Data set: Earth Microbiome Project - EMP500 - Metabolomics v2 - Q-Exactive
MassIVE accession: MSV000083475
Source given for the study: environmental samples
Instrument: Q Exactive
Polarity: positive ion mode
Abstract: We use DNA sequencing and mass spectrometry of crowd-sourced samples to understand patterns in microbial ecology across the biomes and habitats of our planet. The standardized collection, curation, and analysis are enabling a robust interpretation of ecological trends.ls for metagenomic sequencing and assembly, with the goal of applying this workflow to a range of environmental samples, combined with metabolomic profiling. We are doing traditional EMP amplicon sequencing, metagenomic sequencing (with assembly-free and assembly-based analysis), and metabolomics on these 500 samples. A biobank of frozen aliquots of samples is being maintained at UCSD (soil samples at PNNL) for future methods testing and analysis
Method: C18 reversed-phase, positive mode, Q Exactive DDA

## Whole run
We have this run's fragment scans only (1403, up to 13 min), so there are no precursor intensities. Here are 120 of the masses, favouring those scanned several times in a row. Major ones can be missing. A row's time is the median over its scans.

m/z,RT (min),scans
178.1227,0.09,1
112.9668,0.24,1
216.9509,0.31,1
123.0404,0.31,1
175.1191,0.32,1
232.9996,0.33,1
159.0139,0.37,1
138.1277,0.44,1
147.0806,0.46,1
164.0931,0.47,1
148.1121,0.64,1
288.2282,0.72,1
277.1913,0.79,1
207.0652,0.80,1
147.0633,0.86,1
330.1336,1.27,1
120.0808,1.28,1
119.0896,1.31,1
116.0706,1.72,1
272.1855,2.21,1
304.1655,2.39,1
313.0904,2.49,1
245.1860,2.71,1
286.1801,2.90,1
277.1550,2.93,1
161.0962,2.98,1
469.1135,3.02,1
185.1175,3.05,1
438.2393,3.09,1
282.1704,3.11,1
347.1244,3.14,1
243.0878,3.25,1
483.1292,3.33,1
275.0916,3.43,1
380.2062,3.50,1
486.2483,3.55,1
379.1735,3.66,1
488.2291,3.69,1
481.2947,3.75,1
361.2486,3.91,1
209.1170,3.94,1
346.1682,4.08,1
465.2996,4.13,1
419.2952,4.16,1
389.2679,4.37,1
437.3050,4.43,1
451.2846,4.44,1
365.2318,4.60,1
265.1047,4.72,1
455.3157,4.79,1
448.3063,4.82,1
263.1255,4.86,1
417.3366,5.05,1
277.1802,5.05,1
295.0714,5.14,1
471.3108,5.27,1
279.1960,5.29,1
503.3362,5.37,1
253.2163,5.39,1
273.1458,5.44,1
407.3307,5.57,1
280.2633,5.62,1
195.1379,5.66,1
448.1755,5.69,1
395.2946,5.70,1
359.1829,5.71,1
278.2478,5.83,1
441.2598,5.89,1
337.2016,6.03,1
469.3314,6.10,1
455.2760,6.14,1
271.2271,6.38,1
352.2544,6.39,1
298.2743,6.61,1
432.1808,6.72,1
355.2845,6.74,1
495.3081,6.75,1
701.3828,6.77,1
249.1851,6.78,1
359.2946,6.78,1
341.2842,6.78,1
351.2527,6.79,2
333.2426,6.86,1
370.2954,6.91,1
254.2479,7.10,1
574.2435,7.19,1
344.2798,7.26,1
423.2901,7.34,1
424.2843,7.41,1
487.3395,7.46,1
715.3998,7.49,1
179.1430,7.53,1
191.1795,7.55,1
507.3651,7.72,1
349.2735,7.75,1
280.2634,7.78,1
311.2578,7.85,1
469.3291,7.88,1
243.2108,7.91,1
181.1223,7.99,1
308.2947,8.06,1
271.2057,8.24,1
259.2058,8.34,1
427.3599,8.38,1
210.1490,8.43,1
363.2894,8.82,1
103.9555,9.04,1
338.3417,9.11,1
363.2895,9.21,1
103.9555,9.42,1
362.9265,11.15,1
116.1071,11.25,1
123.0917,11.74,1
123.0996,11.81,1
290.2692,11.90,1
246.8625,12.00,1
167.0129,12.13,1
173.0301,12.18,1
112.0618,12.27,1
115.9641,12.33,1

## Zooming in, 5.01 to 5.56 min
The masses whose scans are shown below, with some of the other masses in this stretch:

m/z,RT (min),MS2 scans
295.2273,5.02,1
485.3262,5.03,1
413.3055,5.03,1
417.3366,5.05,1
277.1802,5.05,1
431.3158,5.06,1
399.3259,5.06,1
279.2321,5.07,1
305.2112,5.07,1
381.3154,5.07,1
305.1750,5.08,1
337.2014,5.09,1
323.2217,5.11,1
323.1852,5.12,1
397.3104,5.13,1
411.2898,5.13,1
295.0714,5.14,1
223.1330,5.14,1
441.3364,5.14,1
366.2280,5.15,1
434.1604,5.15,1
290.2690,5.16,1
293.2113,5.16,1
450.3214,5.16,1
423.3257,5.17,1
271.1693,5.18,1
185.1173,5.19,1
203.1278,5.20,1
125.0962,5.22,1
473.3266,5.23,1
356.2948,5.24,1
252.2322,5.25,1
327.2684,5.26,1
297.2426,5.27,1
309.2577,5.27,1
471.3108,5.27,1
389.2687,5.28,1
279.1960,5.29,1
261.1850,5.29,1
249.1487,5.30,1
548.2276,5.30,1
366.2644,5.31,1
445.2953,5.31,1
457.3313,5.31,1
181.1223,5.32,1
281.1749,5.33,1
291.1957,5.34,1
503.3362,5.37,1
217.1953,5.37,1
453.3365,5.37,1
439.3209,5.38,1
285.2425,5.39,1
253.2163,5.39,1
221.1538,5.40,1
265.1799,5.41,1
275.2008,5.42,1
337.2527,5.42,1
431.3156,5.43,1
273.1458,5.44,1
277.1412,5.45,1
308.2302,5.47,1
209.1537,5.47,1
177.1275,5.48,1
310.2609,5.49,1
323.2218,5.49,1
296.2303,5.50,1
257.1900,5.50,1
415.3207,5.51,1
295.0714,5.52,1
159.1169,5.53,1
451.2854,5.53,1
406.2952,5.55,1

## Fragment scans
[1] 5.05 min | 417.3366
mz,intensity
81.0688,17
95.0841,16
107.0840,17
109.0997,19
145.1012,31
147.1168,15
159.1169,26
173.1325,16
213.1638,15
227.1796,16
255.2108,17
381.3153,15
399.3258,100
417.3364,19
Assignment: Ion formula C27H45O3+; adduct and structure open.
Peaks:
  417.3364 C27H45O3+ (precursor)
  399.3258 C27H43O2+
  381.3153 C27H41O+
  255.2108 C19H27+
  227.1796 C17H23+
  213.1638 C16H21+
  173.1325 C13H17+
  159.1169 C12H15+

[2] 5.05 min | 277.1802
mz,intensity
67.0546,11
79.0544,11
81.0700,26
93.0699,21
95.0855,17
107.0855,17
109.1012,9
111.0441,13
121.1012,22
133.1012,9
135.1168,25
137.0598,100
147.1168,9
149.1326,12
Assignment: Ion formula C17H25O3+; adduct and structure open.
Peaks:
  149.1326 C11H17+
  137.0598 C8H9O2+
  111.0441 C6H7O2+
  109.1012 C8H13+
  107.0855 C8H11+
  95.0855 C7H11+
  93.0699 C7H9+
  81.0700 C6H9+
  79.0544 C6H7+
  67.0546 C5H7+

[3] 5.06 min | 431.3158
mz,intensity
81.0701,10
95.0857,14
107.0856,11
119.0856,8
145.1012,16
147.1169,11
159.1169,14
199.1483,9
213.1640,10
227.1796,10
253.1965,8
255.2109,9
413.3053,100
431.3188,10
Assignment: Ion formula C27H43O4+; adduct and structure open. Class: Steroids and steroid derivatives.
Peaks:
  431.3188 C27H43O4+ (precursor)
  413.3053 C27H41O3+
  255.2109 C19H27+
  227.1796 C17H23+
  213.1640 C16H21+
  199.1483 C15H19+
  159.1169 C12H15+
  119.0856 C9H11+
  107.0856 C8H11+
  95.0857 C7H11+
  81.0701 C6H9+

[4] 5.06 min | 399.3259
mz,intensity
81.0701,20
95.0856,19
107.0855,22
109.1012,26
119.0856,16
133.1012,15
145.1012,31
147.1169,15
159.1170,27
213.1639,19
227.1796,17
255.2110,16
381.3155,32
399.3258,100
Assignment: Ion formula C27H43O2+; adduct and structure open. Class: Steroids and steroid derivatives.
Peaks:
  399.3258 C27H43O2+ (precursor)
  381.3155 C27H41O+
  255.2110 C19H27+
  227.1796 C17H23+
  213.1639 C16H21+
  159.1170 C12H15+
  119.0856 C9H11+
  109.1012 C8H13+
  107.0855 C8H11+
  95.0856 C7H11+
  81.0701 C6H9+

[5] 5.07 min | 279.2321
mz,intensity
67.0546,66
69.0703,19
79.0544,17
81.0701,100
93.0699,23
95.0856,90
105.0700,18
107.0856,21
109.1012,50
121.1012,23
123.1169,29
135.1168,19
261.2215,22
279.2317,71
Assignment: Ion formula C18H31O2+; adduct and structure open.
Peaks:
  279.2317 C18H31O2+ (precursor)
  261.2215 C18H29O+
  123.1169 C9H15+
  109.1012 C8H13+
  107.0856 C8H11+
  105.0700 C8H9+
  95.0856 C7H11+
  93.0699 C7H9+
  81.0701 C6H9+
  79.0544 C6H7+
  69.0703 C5H9+
  67.0546 C5H7+

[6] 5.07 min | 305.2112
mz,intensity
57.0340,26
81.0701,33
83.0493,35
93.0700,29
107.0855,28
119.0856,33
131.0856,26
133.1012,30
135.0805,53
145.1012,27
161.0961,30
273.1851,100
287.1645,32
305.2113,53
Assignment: Ion formula C19H29O3+; adduct and structure open.
Peaks:
  305.2113 C19H29O3+ (precursor)
  273.1851 C18H25O2+
  161.0961 C11H13O+
  135.0805 C9H11O+
  119.0856 C9H11+
  107.0855 C8H11+
  93.0700 C7H9+
  83.0493 C5H7O+
  81.0701 C6H9+
  57.0340 C3H5O+

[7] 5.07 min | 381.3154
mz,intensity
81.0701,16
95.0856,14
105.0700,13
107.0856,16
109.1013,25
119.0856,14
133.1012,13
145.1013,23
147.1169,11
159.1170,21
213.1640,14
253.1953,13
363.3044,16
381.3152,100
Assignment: Level 3: related to the [M+H-H2O]+ ion of 24-oxocholesterol (LMST01010133), CC(C)C(=O)CCC(C)C1CCC2C3CC=C4CC(O)CCC4(C)C3CCC12C, with -H2 (-2.0157 Da). Ion formula C27H41O+.
Peaks:
  381.3152 C27H41O+ (precursor)
  363.3044 C27H39+
  253.1953 C19H25+
  213.1640 C16H21+
  159.1170 C12H15+
  119.0856 C9H11+
  109.1013 C8H13+
  107.0856 C8H11+
  105.0700 C8H9+
  95.0856 C7H11+
  81.0701 C6H9+

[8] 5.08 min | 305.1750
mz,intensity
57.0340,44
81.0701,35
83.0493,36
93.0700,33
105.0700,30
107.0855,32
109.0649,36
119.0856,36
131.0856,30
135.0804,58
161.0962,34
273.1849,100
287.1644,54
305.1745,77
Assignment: Ion formula C18H25O4+; adduct and structure open.
Peaks:
  305.1745 C18H25O4+ (precursor)
  287.1644 C18H23O3+
  161.0962 C11H13O+
  135.0804 C9H11O+
  119.0856 C9H11+
  109.0649 C7H9O+
  107.0855 C8H11+
  105.0700 C8H9+
  93.0700 C7H9+
  83.0493 C5H7O+
  81.0701 C6H9+
  57.0340 C3H5O+

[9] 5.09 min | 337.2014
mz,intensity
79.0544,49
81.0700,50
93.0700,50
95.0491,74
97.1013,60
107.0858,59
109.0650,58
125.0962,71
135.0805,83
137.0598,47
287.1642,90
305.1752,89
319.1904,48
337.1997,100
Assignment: Ion formula C19H29O5+; adduct and structure open.
Peaks:
  337.1997 C19H29O5+ (precursor)
  319.1904 C19H27O4+
  305.1752 C18H25O4+
  287.1642 C18H23O3+
  137.0598 C8H9O2+
  135.0805 C9H11O+
  125.0962 C8H13O+
  109.0650 C7H9O+
  107.0858 C8H11+
  97.1013 C7H13+
  95.0491 C6H7O+
  93.0700 C7H9+
  81.0700 C6H9+
  79.0544 C6H7+

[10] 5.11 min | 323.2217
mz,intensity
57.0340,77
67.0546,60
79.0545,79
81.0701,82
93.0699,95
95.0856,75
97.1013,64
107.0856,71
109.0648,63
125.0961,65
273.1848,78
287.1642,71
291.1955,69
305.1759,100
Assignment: Ion formula C19H31O4+; adduct and structure open.
Peaks:
  291.1955 C18H27O3+
  273.1848 C18H25O2+
  125.0961 C8H13O+
  109.0648 C7H9O+
  107.0856 C8H11+
  97.1013 C7H13+
  95.0856 C7H11+
  93.0699 C7H9+
  81.0701 C6H9+
  79.0545 C6H7+
  67.0546 C5H7+
  57.0340 C3H5O+

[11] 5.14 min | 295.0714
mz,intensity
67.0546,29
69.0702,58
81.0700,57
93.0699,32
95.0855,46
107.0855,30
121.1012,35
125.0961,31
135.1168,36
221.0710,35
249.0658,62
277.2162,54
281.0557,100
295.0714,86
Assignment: Losses from the precursor: CH2O2 to 249.0658, C2H2O3 to 221.0710. Small ions: 125.0961 C8H13O+, 107.0855 C8H11+, 95.0855 C7H11+, 93.0699 C7H9+, 81.0700 C6H9+, 69.0702 C5H9+, 67.0546 C5H7+. No formula scored well. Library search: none.

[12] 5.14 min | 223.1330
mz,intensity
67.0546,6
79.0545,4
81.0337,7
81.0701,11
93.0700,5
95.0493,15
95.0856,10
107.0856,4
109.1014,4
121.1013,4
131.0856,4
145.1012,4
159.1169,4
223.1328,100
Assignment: Ion formula C13H19O3+; adduct and structure open.
Peaks:
  223.1328 C13H19O3+ (precursor)
  159.1169 C12H15+
  109.1014 C8H13+
  107.0856 C8H11+
  95.0856 C7H11+
  95.0493 C6H7O+
  93.0700 C7H9+
  81.0701 C6H9+
  81.0337 C5H5O+
  79.0545 C6H7+
  67.0546 C5H7+

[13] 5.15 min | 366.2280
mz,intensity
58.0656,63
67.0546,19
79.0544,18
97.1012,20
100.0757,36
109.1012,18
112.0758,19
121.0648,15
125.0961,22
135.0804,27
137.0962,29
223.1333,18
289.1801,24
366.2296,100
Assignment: Ion formula C20H32NO5+; adduct and structure open.
Peaks:
  366.2296 C20H32NO5+ (precursor)
  289.1801 C18H25O3+
  223.1333 C13H19O3+
  137.0962 C9H13O+
  135.0804 C9H11O+
  125.0961 C8H13O+
  121.0648 C8H9O+
  112.0758 C6H10NO+
  109.1012 C8H13+
  100.0757 C5H10NO+
  97.1012 C7H13+
  79.0544 C6H7+
  67.0546 C5H7+
  58.0656 C3H8N+

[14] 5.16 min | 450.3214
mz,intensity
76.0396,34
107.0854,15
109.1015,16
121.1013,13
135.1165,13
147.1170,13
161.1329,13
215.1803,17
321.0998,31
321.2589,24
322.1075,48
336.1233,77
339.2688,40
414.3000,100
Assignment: [M+H]+ of C26H43NO5: glycodeoxycholic acid, CC(CCC(=O)NCC(=O)O)C1CCC2C3CCC4CC(O)CCC4(C)C3CC(O)C12C, or an isomer much like it. Class: Steroids and steroid derivatives.
Peaks:
  414.3000 C26H40NO3+
  339.2688 C24H35O+
  215.1803 C16H23+
  161.1329 C12H17+
  109.1015 C8H13+
  107.0854 C8H11+
  76.0396 C2H6NO2+
Chance of each structure for C26H43NO5 [M+H]+:
  glycodeoxycholic acid, CC(CCC(=O)NCC(=O)O)C1CCC2C3CCC4CC(O)CCC4(C)C3CC(O)C12C, p=48%
  Glycoursodeoxycholic acid, CC(CCC(=O)NCC(=O)O)C1CCC2C3C(O)CC4CC(O)CCC4(C)C3CCC12C, p=4%
  something else, p=48%

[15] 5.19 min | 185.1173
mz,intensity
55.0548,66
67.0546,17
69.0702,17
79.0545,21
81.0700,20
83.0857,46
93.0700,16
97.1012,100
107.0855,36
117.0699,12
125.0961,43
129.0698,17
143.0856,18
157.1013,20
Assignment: Ion formula C10H17O3+; adduct and structure open.
Peaks:
  125.0961 C8H13O+
  117.0699 C9H9+
  107.0855 C8H11+
  97.1012 C7H13+
  93.0700 C7H9+
  83.0857 C6H11+
  81.0700 C6H9+
  79.0545 C6H7+
  69.0702 C5H9+
  67.0546 C5H7+
  55.0548 C4H7+

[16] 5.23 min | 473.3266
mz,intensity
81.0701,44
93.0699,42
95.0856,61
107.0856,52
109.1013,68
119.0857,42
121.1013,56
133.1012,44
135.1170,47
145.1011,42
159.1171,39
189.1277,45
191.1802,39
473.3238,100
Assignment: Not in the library, but it fragments like Platanic acid (CC(=O)C1CCC2(C(=O)O)CCC3(C)C(CCC4C5(C)CCC(O)C(C)(C)C5CCC43C)C12) offset by +13.9793 = +O -H2. Formula C29H44O5, [M+H]+. Probably CH2 oxidized to a carbonyl; the site is not known. The link is tentative.
Peaks:
  473.3238 C29H45O5+ (precursor)
  191.1802 C14H23+
  189.1277 C13H17O+
  159.1171 C12H15+
  119.0857 C9H11+
  109.1013 C8H13+
  107.0856 C8H11+
  95.0856 C7H11+
  93.0699 C7H9+
  81.0701 C6H9+

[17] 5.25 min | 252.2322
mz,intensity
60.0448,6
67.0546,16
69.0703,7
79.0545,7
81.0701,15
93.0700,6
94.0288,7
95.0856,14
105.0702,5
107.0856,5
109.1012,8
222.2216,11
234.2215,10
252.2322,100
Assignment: Ion formula C16H30NO+; adduct and structure open.
Peaks:
  252.2322 C16H30NO+ (precursor)
  234.2215 C16H28N+
  222.2216 C15H28N+
  109.1012 C8H13+
  107.0856 C8H11+
  105.0702 C8H9+
  95.0856 C7H11+
  93.0700 C7H9+
  81.0701 C6H9+
  79.0545 C6H7+
  69.0703 C5H9+
  67.0546 C5H7+
  60.0448 C2H6NO+

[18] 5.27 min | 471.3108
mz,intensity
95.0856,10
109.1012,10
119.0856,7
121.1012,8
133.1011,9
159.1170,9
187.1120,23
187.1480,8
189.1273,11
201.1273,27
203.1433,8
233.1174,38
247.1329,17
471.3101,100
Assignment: Tentative composition C29H43O5+.
Peaks:
  471.3101 C29H43O5+ (precursor)
  247.1329 C15H19O3+
  233.1174 C14H17O3+
  203.1433 C14H19O+
  201.1273 C14H17O+
  189.1273 C13H17O+
  187.1480 C14H19+
  187.1120 C13H15O+
  159.1170 C12H15+
  119.0856 C9H11+
  109.1012 C8H13+
  95.0856 C7H11+

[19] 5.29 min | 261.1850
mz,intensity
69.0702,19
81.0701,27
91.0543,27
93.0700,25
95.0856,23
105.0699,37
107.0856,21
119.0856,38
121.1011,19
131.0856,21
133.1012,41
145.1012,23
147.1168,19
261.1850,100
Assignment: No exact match. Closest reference: FA 18:4;O ([M+H-H2O]+ 275.2006), shifted by -14.0157 (-CH2). Ion formula C17H25O2+. The scaffold is a hypothesis.
Peaks:
  261.1850 C17H25O2+ (precursor)
  119.0856 C9H11+
  107.0856 C8H11+
  105.0699 C8H9+
  95.0856 C7H11+
  93.0700 C7H9+
  91.0543 C7H7+
  81.0701 C6H9+
  69.0702 C5H9+

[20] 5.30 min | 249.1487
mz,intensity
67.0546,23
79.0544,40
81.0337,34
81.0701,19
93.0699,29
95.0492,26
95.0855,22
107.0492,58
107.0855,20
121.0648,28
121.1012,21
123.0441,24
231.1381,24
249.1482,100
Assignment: Ion formula C15H21O3+; adduct and structure open.
Peaks:
  249.1482 C15H21O3+ (precursor)
  231.1381 C15H19O2+
  123.0441 C7H7O2+
  121.0648 C8H9O+
  107.0855 C8H11+
  107.0492 C7H7O+
  95.0855 C7H11+
  95.0492 C6H7O+
  93.0699 C7H9+
  81.0701 C6H9+
  81.0337 C5H5O+
  79.0544 C6H7+
  67.0546 C5H7+

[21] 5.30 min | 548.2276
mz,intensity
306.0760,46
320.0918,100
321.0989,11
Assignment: Formula candidates: C31H34NO8+ 0.52. If right, neutral C31H33NO8, [M+H]+. Assuming C31H34NO8+: peaks explained: 320.0918 C19H14NO4+, 306.0760 C18H12NO4+. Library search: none.

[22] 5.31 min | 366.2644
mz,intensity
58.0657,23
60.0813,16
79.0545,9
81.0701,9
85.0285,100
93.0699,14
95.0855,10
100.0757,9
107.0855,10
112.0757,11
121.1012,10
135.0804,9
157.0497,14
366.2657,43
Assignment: A weak lead: CAR 14:3, C21H35NO4, [M+H]+.
Peaks:
  366.2657 C21H36NO4+ (precursor)
  157.0497 C7H9O4+
  135.0804 C9H11O+
  112.0757 C6H10NO+
  107.0855 C8H11+
  100.0757 C5H10NO+
  95.0855 C7H11+
  93.0699 C7H9+
  85.0285 C4H5O2+
  81.0701 C6H9+
  79.0545 C6H7+
  60.0813 C3H10N+
  58.0657 C3H8N+

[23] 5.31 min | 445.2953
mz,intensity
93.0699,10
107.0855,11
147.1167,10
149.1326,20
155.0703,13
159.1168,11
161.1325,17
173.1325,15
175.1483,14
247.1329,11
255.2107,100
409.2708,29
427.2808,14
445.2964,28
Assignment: Level 3: related to the [M+H]+ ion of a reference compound, CC(C(=O)Oc1coc(CO)cc1=O)C1CCC2C3C(O)CC4CC(O)CCC4(C)C3CCC12C, with -CO2 (-43.9898 Da). Formula C27H40O5, [M+H]+. The scaffold is a hypothesis.
Peaks:
  445.2964 C27H41O5+ (precursor)
  255.2107 C19H27+
  247.1329 C15H19O3+
  175.1483 C13H19+
  173.1325 C13H17+
  161.1325 C12H17+
  159.1168 C12H15+
  149.1326 C11H17+
  107.0855 C8H11+
  93.0699 C7H9+

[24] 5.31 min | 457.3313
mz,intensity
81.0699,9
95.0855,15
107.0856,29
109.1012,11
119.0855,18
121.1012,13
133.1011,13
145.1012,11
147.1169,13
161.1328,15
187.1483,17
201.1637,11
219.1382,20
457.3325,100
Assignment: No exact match. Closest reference: Asiatic Acid, CC1CCC2(C(=O)O)CCC3(C)C(=CCC4C5(C)CC(O)C(O)C(C)(CO)C5CCC43C)C2C1C ([M+H-H2O]+ 471.3469), shifted by -14.0157 (-CH2). Ion formula C29H45O4+. The formula is firmer than the structure.
Peaks:
  457.3325 C29H45O4+ (precursor)
  201.1637 C15H21+
  187.1483 C14H19+
  161.1328 C12H17+
  119.0855 C9H11+
  109.1012 C8H13+
  107.0856 C8H11+
  95.0855 C7H11+
  81.0699 C6H9+

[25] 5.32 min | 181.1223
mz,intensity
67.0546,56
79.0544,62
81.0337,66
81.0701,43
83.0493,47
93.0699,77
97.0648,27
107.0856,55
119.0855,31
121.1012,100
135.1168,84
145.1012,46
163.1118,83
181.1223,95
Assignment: Ion formula C11H17O2+; adduct and structure open.
Peaks:
  181.1223 C11H17O2+ (precursor)
  163.1118 C11H15O+
  119.0855 C9H11+
  107.0856 C8H11+
  97.0648 C6H9O+
  93.0699 C7H9+
  83.0493 C5H7O+
  81.0701 C6H9+
  81.0337 C5H5O+
  79.0544 C6H7+
  67.0546 C5H7+

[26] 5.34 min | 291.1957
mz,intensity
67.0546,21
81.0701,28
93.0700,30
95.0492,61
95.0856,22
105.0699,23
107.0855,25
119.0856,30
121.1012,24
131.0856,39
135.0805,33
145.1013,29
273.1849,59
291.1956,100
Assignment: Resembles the [M+H-2H2O]+ spectrum of FA 18:2;O3 (m/z 293.2111); the precursor differs by -H2. That gives C18H27O3+. The link is tentative.
Peaks:
  291.1956 C18H27O3+ (precursor)
  273.1849 C18H25O2+
  135.0805 C9H11O+
  119.0856 C9H11+
  107.0855 C8H11+
  105.0699 C8H9+
  95.0856 C7H11+
  95.0492 C6H7O+
  93.0700 C7H9+
  81.0701 C6H9+
  67.0546 C5H7+

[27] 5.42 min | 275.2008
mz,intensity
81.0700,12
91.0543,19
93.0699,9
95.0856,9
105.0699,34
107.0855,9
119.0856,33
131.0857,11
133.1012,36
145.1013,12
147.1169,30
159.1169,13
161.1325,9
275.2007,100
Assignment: Ion formula C18H27O2+; adduct and structure open. Class: Fatty Acyls.
Peaks:
  275.2007 C18H27O2+ (precursor)
  161.1325 C12H17+
  159.1169 C12H15+
  119.0856 C9H11+
  107.0855 C8H11+
  105.0699 C8H9+
  95.0856 C7H11+
  93.0699 C7H9+
  91.0543 C7H7+
  81.0700 C6H9+

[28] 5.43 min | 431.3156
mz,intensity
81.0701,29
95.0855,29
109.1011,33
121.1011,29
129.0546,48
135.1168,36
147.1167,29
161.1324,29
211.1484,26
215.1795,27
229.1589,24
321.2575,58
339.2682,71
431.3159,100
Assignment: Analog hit: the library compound | CCOC(=O)CCC(C)C1CCC2C3CCC4CC(O)CCC4(C)C3CC(O)C12C | [M+H-H2O]+ | delta +27.9949 | +CO. Ion formula C27H43O4+. The link is tentative.
Peaks:
  431.3159 C27H43O4+ (precursor)
  339.2682 C24H35O+
  321.2575 C24H33+
  229.1589 C16H21O+
  215.1795 C16H23+
  211.1484 C16H19+
  161.1324 C12H17+
  129.0546 C6H9O3+
  109.1011 C8H13+
  95.0855 C7H11+
  81.0701 C6H9+

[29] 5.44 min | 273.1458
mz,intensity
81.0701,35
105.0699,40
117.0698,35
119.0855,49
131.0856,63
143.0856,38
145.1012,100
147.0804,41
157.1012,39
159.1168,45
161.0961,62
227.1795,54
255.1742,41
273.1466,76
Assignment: Likely formula C15H22O3 ([M+Na]+, ion C15H22NaO3+).
Peaks:
  273.1466 C15H22NaO3+ (precursor)
  161.0961 C11H13O+
  159.1168 C12H15+
  157.1012 C12H13+
  147.0804 C10H11O+
  143.0856 C11H11+
  119.0855 C9H11+
  117.0698 C9H9+
  105.0699 C8H9+
  81.0701 C6H9+

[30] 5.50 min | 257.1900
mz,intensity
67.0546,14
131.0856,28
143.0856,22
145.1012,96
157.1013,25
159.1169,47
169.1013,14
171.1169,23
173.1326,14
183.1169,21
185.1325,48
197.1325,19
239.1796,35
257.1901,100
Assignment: Ion formula C18H25O+; adduct and structure open.
Peaks:
  257.1901 C18H25O+ (precursor)
  239.1796 C18H23+
  197.1325 C15H17+
  185.1325 C14H17+
  183.1169 C14H15+
  173.1326 C13H17+
  171.1169 C13H15+
  169.1013 C13H13+
  159.1169 C12H15+
  157.1013 C12H13+
  143.0856 C11H11+
  67.0546 C5H7+

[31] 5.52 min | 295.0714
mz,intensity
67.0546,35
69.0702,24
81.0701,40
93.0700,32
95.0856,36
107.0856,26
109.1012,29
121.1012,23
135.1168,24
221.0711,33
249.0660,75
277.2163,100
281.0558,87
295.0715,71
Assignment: Losses from the precursor: CH2O2 to 249.0660, C2H2O3 to 221.0711. Small ions: 109.1012 C8H13+, 107.0856 C8H11+, 95.0856 C7H11+, 93.0700 C7H9+, 81.0701 C6H9+, 69.0702 C5H9+, 67.0546 C5H7+. No formula scored well. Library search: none.

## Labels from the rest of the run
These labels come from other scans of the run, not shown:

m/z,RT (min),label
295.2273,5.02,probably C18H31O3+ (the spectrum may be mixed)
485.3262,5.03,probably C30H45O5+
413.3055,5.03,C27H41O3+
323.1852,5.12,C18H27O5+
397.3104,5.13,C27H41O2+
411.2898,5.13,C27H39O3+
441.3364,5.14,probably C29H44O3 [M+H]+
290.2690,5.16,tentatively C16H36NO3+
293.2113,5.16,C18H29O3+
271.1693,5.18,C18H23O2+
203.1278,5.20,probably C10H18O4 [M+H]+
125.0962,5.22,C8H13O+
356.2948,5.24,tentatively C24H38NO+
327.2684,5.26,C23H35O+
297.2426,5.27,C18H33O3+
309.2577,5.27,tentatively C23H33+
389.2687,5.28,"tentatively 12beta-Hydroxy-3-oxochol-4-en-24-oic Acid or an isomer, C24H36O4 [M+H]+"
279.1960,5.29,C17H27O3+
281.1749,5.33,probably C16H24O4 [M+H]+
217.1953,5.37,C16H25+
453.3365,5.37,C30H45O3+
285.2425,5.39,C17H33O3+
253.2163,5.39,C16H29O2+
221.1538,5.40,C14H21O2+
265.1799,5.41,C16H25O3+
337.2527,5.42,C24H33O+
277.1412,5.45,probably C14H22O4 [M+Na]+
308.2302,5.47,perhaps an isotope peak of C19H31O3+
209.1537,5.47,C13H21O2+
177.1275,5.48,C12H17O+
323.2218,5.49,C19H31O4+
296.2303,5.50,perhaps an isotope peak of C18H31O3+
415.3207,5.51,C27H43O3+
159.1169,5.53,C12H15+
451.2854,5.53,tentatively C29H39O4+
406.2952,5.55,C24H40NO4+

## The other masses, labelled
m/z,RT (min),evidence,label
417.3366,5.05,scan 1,C27H45O3+
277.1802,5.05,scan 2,C17H25O3+
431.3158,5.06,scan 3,C27H43O4+
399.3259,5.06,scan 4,C27H43O2+
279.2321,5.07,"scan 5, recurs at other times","C18H31O2+ (perhaps background, or a peak's tail)"
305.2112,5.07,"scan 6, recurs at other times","C19H29O3+ (perhaps background, or a peak's tail)"
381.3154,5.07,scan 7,C27H41O+
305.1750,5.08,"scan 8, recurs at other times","C18H25O4+ (perhaps background, or a peak's tail)"
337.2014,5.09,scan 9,C19H29O5+
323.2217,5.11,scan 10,C19H31O4+
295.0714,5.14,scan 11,unassigned
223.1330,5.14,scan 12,C13H19O3+
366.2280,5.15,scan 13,C20H32NO5+
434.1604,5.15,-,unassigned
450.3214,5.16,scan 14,"glycodeoxycholic acid or an isomer, C26H43NO5 [M+H]+"
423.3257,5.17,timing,probably [M+H-H2O]+ of the molecule that gives 441.3364 (C29H44O3)
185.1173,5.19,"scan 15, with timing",probably [M+H-H2O]+ of the molecule that gives 203.1278 (C10H18O4)
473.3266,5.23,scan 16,probably C29H44O5 [M+H]+
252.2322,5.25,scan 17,C16H30NO+
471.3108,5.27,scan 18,tentatively C29H43O5+
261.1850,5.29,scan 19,C17H25O2+
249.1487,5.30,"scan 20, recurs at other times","C15H21O3+ (perhaps background, or a peak's tail)"
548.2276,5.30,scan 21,unassigned
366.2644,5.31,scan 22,"tentatively CAR 14:3, C21H35NO4 [M+H]+"
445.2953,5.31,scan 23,probably C27H40O5 [M+H]+
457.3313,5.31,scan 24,C29H45O4+
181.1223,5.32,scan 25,C11H17O2+
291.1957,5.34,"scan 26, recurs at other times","C18H27O3+ (perhaps background, or a peak's tail)"
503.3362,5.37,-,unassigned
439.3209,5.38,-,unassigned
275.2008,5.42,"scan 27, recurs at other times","C18H27O2+ (perhaps background, or a peak's tail)"
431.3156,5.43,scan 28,C27H43O4+
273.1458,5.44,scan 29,probably C15H22O3 [M+Na]+
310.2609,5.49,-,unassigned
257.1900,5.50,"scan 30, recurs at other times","C18H25O+ (perhaps background, or a peak's tail)"
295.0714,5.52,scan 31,unassigned

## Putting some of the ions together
- At 5.14 min, 2 masses probably come from one molecule, C29H44O3: 441.3364 [M+H]+ and 423.3257 [M+H-H2O]+.
- At 5.20 min, 2 masses probably come from one molecule, C10H18O4: 203.1278 [M+H]+ and 185.1173 [M+H-H2O]+.